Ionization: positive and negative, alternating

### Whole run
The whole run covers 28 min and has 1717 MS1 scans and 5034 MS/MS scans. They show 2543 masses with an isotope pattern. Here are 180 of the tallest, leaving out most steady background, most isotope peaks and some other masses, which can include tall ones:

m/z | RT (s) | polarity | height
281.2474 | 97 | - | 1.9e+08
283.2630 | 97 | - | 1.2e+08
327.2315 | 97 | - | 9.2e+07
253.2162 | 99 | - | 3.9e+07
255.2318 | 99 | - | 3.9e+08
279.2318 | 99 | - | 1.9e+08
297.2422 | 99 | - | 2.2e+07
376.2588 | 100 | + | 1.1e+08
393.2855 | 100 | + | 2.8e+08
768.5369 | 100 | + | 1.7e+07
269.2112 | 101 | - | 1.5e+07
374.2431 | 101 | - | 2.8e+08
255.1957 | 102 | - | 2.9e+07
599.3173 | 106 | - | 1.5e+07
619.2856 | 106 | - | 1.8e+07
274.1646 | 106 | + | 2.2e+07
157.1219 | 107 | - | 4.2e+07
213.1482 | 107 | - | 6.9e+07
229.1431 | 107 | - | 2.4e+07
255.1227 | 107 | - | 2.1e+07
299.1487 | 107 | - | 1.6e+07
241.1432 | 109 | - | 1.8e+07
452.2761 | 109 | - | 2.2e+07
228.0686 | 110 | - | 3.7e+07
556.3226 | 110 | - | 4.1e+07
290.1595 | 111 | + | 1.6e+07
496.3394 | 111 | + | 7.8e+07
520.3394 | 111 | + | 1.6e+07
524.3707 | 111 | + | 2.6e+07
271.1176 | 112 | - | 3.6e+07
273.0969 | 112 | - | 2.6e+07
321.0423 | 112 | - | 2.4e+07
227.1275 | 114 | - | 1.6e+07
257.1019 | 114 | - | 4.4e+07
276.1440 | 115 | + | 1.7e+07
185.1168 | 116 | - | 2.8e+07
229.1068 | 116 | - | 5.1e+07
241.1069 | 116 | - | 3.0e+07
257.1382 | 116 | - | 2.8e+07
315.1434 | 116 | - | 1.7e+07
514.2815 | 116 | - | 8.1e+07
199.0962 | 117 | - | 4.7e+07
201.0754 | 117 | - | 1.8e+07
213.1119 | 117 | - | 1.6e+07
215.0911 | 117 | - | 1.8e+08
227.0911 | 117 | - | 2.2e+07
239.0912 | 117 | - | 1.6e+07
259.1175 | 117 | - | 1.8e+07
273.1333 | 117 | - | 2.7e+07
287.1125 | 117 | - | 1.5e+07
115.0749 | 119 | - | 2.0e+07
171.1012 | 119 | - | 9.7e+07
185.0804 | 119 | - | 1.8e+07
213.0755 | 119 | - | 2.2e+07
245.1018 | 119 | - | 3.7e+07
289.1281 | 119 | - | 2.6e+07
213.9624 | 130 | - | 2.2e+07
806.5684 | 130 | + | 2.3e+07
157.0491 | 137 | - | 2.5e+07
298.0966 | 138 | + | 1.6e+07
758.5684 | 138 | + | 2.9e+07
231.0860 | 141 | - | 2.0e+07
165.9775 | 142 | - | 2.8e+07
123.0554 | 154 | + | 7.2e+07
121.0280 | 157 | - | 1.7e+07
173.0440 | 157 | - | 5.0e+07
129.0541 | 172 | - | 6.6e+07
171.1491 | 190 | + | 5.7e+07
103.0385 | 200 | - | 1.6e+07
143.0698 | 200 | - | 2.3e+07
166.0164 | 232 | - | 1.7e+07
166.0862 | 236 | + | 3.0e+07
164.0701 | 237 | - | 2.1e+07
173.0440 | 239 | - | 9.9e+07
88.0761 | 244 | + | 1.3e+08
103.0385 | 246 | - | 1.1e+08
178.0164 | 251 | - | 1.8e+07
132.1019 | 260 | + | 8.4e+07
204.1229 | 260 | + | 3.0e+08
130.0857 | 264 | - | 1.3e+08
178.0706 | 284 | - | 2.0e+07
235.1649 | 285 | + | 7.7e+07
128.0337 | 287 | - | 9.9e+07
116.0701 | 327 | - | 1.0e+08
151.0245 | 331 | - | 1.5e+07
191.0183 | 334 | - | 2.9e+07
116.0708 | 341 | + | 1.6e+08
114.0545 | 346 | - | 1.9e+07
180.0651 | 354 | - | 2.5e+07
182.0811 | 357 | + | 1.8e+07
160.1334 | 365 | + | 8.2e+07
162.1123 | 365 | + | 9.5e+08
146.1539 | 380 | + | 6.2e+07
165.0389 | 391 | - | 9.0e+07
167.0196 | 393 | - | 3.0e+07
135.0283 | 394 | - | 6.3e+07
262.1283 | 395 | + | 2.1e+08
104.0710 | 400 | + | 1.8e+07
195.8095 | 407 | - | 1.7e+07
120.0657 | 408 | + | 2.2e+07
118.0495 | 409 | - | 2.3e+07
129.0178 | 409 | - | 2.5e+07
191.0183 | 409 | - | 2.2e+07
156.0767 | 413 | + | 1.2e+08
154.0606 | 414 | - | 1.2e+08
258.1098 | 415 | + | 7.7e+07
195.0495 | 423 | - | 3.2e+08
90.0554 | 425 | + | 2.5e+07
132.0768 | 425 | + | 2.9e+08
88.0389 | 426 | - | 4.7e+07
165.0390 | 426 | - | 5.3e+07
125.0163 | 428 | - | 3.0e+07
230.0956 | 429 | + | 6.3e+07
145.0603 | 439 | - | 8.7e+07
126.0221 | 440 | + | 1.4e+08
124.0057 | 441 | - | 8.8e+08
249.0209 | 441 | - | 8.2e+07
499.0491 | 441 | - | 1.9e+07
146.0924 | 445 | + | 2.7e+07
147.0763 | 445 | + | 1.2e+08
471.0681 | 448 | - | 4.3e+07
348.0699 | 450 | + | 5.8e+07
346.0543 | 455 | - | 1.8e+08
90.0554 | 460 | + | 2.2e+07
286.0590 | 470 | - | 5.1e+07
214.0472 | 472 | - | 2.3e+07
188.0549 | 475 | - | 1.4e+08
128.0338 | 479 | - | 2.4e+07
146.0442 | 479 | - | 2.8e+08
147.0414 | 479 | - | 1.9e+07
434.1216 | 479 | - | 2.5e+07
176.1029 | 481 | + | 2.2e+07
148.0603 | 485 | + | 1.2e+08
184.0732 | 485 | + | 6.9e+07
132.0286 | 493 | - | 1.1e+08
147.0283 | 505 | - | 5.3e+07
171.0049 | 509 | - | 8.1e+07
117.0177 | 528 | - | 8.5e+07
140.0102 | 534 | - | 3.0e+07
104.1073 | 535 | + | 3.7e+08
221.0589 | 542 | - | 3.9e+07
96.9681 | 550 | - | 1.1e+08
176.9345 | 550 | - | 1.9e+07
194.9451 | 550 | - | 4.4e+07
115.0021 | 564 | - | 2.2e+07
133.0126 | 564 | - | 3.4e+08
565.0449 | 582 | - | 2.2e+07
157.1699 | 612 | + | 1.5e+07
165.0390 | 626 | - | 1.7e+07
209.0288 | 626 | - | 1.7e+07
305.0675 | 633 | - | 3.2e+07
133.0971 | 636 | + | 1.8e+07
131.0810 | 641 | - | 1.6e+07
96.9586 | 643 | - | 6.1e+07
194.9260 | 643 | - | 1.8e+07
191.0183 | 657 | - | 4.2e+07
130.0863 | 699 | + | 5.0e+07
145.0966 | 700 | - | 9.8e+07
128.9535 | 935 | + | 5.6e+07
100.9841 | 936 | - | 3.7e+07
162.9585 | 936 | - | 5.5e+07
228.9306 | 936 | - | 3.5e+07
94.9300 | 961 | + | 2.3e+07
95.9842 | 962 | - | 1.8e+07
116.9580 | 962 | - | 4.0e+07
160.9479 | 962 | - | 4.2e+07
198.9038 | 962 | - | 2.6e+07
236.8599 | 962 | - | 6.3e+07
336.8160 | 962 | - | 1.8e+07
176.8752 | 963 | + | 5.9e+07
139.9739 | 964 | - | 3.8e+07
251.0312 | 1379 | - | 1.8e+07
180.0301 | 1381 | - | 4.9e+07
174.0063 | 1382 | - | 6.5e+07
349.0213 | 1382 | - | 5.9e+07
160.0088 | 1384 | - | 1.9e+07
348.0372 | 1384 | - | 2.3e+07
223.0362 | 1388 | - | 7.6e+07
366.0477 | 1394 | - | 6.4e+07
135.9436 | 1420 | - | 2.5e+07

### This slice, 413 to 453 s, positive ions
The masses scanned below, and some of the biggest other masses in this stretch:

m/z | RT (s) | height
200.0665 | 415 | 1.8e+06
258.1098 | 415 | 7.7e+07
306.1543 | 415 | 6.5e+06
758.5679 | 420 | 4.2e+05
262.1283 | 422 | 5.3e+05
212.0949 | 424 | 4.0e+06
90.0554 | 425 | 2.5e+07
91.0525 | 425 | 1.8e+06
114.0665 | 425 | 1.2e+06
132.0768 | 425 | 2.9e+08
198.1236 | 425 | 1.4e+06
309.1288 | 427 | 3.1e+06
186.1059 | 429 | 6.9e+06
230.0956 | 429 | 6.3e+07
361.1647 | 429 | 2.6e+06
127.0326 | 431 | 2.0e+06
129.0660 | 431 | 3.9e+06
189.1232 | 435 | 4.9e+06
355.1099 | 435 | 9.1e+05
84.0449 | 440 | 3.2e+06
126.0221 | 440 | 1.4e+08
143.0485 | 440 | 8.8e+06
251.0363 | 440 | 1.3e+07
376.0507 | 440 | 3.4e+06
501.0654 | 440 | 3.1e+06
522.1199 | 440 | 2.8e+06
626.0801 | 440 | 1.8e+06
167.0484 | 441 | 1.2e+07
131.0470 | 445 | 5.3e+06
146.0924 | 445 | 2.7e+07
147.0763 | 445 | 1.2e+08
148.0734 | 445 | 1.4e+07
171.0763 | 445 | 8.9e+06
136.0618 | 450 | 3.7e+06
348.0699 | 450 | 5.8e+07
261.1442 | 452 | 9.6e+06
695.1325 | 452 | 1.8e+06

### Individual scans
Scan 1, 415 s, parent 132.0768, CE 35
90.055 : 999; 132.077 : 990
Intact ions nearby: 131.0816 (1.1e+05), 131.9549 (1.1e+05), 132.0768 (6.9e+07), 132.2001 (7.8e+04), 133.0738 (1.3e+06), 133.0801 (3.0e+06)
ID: Level 4: C4H9N3O2 | [M+H]+.
Peak formulas, by exact mass:
132.077 C4H10N3O2+ precursor
90.055 C3H8NO2+

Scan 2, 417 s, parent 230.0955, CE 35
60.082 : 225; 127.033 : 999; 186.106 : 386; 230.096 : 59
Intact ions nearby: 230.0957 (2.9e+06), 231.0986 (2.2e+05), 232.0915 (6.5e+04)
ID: Ergothioneine, C9H15N3O2S, [M+H]+, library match (level 2). SMILES c1(=S)[nH]cc(CC(C(=O)[O-])[N+](C)(C)C)[nH]1. Class: Organic acids and derivatives > Carboxylic acids and derivatives.
Peak formulas, by exact mass:
230.096 C9H16N3O2S+ precursor
186.106 C8H16N3S+
127.033 C5H7N2S+
60.082 C3H10N+ protonated trimethylamine

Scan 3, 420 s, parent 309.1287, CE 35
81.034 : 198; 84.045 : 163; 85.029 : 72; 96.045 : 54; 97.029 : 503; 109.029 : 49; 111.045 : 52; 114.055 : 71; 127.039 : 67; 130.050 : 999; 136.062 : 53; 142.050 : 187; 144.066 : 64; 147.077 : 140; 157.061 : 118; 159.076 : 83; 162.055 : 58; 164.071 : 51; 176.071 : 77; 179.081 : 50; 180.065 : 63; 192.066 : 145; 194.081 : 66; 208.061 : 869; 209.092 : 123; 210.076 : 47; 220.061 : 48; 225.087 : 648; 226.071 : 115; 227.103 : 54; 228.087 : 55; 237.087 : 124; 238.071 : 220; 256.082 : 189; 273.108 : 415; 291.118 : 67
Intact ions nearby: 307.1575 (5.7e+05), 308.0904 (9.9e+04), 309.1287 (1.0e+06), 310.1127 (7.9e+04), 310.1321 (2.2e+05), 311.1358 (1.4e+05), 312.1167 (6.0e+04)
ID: Likely formula C11H20N2O8 ([M+H]+, ion C11H21N2O8+). Estimated probability 0.99. Class: Carboxylic acids and derivatives.
Peak formulas, by exact mass:
291.118 C11H19N2O7+
273.108 C11H17N2O6+
256.082 C11H14NO6+
238.071 C11H12NO5+
237.087 C11H13N2O4+
228.087 C10H14NO5+
227.103 C10H15N2O4+
226.071 C10H12NO5+
225.087 C10H13N2O4+
220.061 C11H10NO4+
210.076 C10H12NO4+
209.092 C10H13N2O3+
208.061 C10H10NO4+
194.081 C10H12NO3+
192.066 C10H10NO3+
180.065 C9H10NO3+
179.081 C9H11N2O2+
176.071 C10H10NO2+
164.071 C9H10NO2+
162.055 C9H8NO2+
159.076 C6H11N2O3+
157.061 C6H9N2O3+
147.077 C5H11N2O3+
144.066 C6H10NO3+
142.050 C6H8NO3+
136.062 C4H10NO4+
130.050 C5H8NO3+
127.039 C6H7O3+
114.055 C5H8NO2+
111.045 C6H7O2+
109.029 C6H5O2+
97.029 C5H5O2+
96.045 C5H6NO+
85.029 C4H5O2+
84.045 C4H6NO+
81.034 C5H5O+
Structure candidates for C11H20N2O8 [M+H]+, most likely first:
NC(=O)CCC(NCC(=O)C(O)C(O)C(O)CO)C(=O)O (0.45)
NC(=O)CCC(NC(C=O)C(O)C(O)C(O)CO)C(=O)O (in silico) (0.03)
none of these (0.52)

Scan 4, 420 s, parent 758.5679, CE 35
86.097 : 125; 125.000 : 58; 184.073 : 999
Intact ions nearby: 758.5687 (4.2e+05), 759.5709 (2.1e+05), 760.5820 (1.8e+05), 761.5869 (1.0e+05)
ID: Lipid: PC 34:2 (C42H80NO8P, [M+H]+). Sum composition; the individual chains are not resolved.
Peak formulas, by exact mass:
184.073 C5H15NO4P+
125.000 C2H6O4P+
86.097 C5H12N+

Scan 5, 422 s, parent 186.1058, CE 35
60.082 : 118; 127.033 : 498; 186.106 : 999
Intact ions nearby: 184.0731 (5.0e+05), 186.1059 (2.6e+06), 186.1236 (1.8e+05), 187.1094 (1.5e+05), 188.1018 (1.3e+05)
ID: Comes out with scan 2, which has this ion among its fragments, so it may be a piece broken off in the ion source. Without that clue: The ion is C8H16N3S+. Estimated probability 1.00.
Peak formulas, by exact mass:
186.106 C8H16N3S+ precursor
127.033 C5H7N2S+
60.082 C3H10N+
Structure candidates for C8H16N3S [M]+, most likely first:
C[N+](C)(C)CCc1c[nH]c(=S)[nH]1 (0.26)
none of these (0.74)

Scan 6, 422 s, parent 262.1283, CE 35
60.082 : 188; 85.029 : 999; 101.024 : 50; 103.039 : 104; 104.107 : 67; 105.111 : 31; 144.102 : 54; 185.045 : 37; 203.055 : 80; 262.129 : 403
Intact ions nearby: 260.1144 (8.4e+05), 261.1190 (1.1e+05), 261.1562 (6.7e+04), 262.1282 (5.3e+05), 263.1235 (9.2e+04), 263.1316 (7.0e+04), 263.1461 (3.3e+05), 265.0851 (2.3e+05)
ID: [M+H]+ of CAR 4:1;O2, C11H19NO6; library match, given at the level the spectrum supports. The places of the oxygens and of any double bond are not determined. Compound class: acylcarnitine.
Peak formulas, by exact mass:
262.129 C11H20NO6+ precursor
203.055 C8H11O6+
185.045 C8H9O5+
144.102 C7H14NO2+
103.039 C4H7O3+
101.024 C4H5O3+
85.029 C4H5O2+
60.082 C3H10N+

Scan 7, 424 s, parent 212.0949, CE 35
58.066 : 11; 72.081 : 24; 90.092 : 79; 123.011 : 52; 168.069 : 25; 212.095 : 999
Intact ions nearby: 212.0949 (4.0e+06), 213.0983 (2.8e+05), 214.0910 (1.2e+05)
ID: The ion is C7H18NO4S+. Estimated probability 1.00. Class: Organic sulfonic acids and derivatives.
Peak formulas, by exact mass:
212.095 C7H18NO4S+ precursor
168.069 C5H14NO3S+
123.011 C3H7O3S+
90.092 C4H12NO+
72.081 C4H10N+
58.066 C3H8N+

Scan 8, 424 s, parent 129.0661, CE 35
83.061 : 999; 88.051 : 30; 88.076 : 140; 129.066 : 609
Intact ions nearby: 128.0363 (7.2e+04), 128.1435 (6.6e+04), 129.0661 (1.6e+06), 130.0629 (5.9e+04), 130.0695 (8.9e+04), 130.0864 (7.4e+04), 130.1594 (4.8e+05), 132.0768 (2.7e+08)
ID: The ion is C5H9N2O2+. Estimated probability 0.93. Class: Carboxylic acids and derivatives.
Peak formulas, by exact mass:
129.066 C5H9N2O2+ precursor
83.061 C4H7N2+

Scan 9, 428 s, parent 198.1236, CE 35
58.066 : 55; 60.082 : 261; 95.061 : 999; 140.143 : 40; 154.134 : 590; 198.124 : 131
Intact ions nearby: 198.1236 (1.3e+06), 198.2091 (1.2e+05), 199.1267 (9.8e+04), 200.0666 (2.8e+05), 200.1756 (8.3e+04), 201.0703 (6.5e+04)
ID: [M+H]+ of C9H15N3O2, probably Hercynine, C[N+](C)(C)C(Cc1cnc[nH]1)C(=O)[O-]. Estimated probability 0.70. Class: Carboxylic acids and derivatives.
Peak formulas, by exact mass:
198.124 C9H16N3O2+ precursor
154.134 C8H16N3+
95.061 C5H7N2+
60.082 C3H10N+ protonated trimethylamine
58.066 C3H8N+
Structure candidates for C9H15N3O2 [M+H]+, most likely first:
Hercynine, C[N+](C)(C)C(Cc1cnc[nH]1)C(=O)[O-] (0.70)
none of these (0.30)

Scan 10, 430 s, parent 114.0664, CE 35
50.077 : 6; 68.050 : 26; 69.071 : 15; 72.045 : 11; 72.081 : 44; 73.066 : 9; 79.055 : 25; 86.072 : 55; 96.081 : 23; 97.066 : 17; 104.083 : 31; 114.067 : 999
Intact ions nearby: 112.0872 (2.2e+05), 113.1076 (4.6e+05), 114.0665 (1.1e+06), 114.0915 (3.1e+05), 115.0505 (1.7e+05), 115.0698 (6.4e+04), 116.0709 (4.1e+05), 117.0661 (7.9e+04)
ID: Tentative composition C4H8N3O+. The call may need more than this one scan.

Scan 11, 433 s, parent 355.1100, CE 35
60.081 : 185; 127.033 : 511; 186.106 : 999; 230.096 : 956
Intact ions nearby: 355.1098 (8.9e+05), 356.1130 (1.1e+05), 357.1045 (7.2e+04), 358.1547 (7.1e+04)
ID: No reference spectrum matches. Tentative formulas, best first: C19H19N2O3S+ 0.37. Fragments with one fitting formula: 60.081 C3H10N+.

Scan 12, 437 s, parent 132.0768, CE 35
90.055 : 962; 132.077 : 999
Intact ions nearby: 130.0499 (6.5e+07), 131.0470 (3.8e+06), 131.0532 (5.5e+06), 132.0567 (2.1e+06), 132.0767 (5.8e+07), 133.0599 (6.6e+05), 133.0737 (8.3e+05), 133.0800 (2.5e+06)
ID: Tentative composition C4H10N3O2+. The call may need more than this one scan. Estimated probability 0.62.
Peak formulas, by exact mass:
132.077 C4H10N3O2+ precursor
90.055 C3H8NO2+
Structure candidates for C4H9N3O2 [M+H]+, most likely first:
Creatine, CN(CC(=O)O)C(=N)N (0.46)
none of these (0.54)

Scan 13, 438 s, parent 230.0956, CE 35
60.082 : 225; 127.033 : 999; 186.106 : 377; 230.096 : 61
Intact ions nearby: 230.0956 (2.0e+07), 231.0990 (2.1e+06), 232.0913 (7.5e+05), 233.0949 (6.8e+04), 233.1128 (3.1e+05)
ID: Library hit: Ergothioneine; C9H15N3O2S; [M+H]+; C[N+](C)(C)C(Cc1c[nH]c(=S)[nH]1)C(=O)[O-]. Compound class: Organic acids and derivatives / Carboxylic acids and derivatives.
Peak formulas, by exact mass:
230.096 C9H16N3O2S+ precursor
186.106 C8H16N3S+
127.033 C5H7N2S+
60.082 C3H10N+ protonated trimethylamine

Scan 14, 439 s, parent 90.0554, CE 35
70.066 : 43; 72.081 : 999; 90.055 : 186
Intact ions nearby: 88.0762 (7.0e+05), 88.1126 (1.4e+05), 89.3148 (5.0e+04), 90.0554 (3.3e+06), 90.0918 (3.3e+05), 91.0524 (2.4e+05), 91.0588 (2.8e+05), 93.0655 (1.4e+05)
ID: This mass peaks at the same time as that of scan 1, which has this ion among its fragments, so it may be a piece broken off in the ion source. Going by this scan only: The ion is C3H8NO2+. Much of the strong signal is not assigned to this ion.

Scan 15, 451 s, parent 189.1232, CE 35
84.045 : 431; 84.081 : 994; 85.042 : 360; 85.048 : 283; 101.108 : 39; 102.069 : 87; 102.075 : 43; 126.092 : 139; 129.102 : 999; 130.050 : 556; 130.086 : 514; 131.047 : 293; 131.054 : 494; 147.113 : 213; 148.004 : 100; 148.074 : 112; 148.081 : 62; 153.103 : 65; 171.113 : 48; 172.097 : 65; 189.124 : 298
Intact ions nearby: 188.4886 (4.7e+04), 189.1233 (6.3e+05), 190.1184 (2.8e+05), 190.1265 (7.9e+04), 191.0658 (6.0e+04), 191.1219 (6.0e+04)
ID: [M+H]+ of C8H16N2O3; best candidate, uncertain: N-alpha-acetyllysine, CC(=O)NC(CCCCN)C(=O)O. Estimated probability 0.58. Class: Carboxylic acids and derivatives.
Peak formulas, by exact mass:
189.124 C8H17N2O3+ precursor
172.097 C8H14NO3+
171.113 C8H15N2O2+
153.103 C8H13N2O+
147.113 C6H15N2O2+
131.047 C4H7N2O3+
130.086 C6H12NO2+
130.050 C5H8NO3+
129.102 C6H13N2O+
126.092 C7H12NO+
84.081 C5H10N+
84.045 C4H6NO+
Structure candidates for C8H16N2O3 [M+H]+, most likely first:
N-alpha-acetyllysine, CC(=O)NC(CCCCN)C(=O)O (0.58)
none of these (0.42)

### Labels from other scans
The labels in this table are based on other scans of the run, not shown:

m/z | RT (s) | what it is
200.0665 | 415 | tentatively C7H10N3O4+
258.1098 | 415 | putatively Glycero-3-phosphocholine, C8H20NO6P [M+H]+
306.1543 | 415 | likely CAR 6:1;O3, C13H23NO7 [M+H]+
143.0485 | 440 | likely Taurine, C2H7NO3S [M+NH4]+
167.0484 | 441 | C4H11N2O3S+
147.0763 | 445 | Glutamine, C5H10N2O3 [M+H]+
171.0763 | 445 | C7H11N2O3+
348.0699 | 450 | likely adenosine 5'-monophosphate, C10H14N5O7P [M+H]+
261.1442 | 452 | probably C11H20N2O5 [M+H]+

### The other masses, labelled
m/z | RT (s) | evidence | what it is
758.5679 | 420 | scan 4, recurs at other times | PC 34:2, C42H80NO8P [M+H]+ (perhaps background, or a peak's tail)
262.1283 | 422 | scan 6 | putatively CAR 4:1;O2, C11H19NO6 [M+H]+
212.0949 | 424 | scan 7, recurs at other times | C7H18NO4S+ (perhaps background, or a peak's tail)
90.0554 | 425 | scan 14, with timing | C3H8NO2+, probably an in-source fragment of the molecule that gives 132.0768 (C4H9N3O2)
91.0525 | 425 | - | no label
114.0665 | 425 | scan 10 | tentatively C4H8N3O+
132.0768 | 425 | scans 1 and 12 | probably C4H9N3O2 [M+H]+
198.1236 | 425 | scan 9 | likely Hercynine, C9H15N3O2 [M+H]+
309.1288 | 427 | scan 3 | probably C11H20N2O8 [M+H]+
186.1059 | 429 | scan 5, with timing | C8H16N3S+, probably an in-source fragment of the molecule that gives 230.0956 (putatively Ergothioneine)
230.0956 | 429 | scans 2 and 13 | putatively Ergothioneine, C9H15N3O2S [M+H]+
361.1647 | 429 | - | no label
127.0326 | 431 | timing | probably an in-source fragment of the molecule that gives 230.0956 (putatively Ergothioneine)
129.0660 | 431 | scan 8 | C5H9N2O2+
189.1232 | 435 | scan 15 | tentatively N-alpha-acetyllysine, C8H16N2O3 [M+H]+
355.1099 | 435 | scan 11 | no label
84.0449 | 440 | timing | probably an in-source fragment of the molecule that gives 189.1232 (tentatively N-alpha-acetyllysine)
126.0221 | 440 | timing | probably [M+H]+ of the molecule that gives 143.0485 (likely Taurine)
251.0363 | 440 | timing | probably [2M+H]+ of the molecule that gives 143.0485 (likely Taurine)
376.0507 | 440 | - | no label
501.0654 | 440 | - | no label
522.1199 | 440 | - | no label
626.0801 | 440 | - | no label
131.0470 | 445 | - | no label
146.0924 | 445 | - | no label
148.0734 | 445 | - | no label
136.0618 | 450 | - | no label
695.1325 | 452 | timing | probably [2M+H]+ of the molecule that gives 348.0699 (likely adenosine 5'-monophosphate)

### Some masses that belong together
- At 425 s, 2 masses probably come from one molecule, C4H9N3O2: 132.0768 [M+H]+ and 90.0554 fragment.
- At 429 s, 3 masses probably come from one molecule, putatively Ergothioneine (C9H15N3O2S): 230.0956 [M+H]+, 127.0326 fragment and 186.1059 fragment.
- At 435 s, 2 masses probably come from one molecule, tentatively N-alpha-acetyllysine (C8H16N2O3): 189.1232 [M+H]+ and 84.0449 fragment.
- At 440 s, 3 masses probably come from one molecule, likely Taurine (C2H7NO3S): 143.0485 [M+NH4]+, 126.0221 [M+H]+ and 251.0363 [2M+H]+.
- At 450 s, 2 masses probably come from one molecule, likely adenosine 5'-monophosphate (C10H14N5O7P): 348.0699 [M+H]+ and 695.1325 [2M+H]+.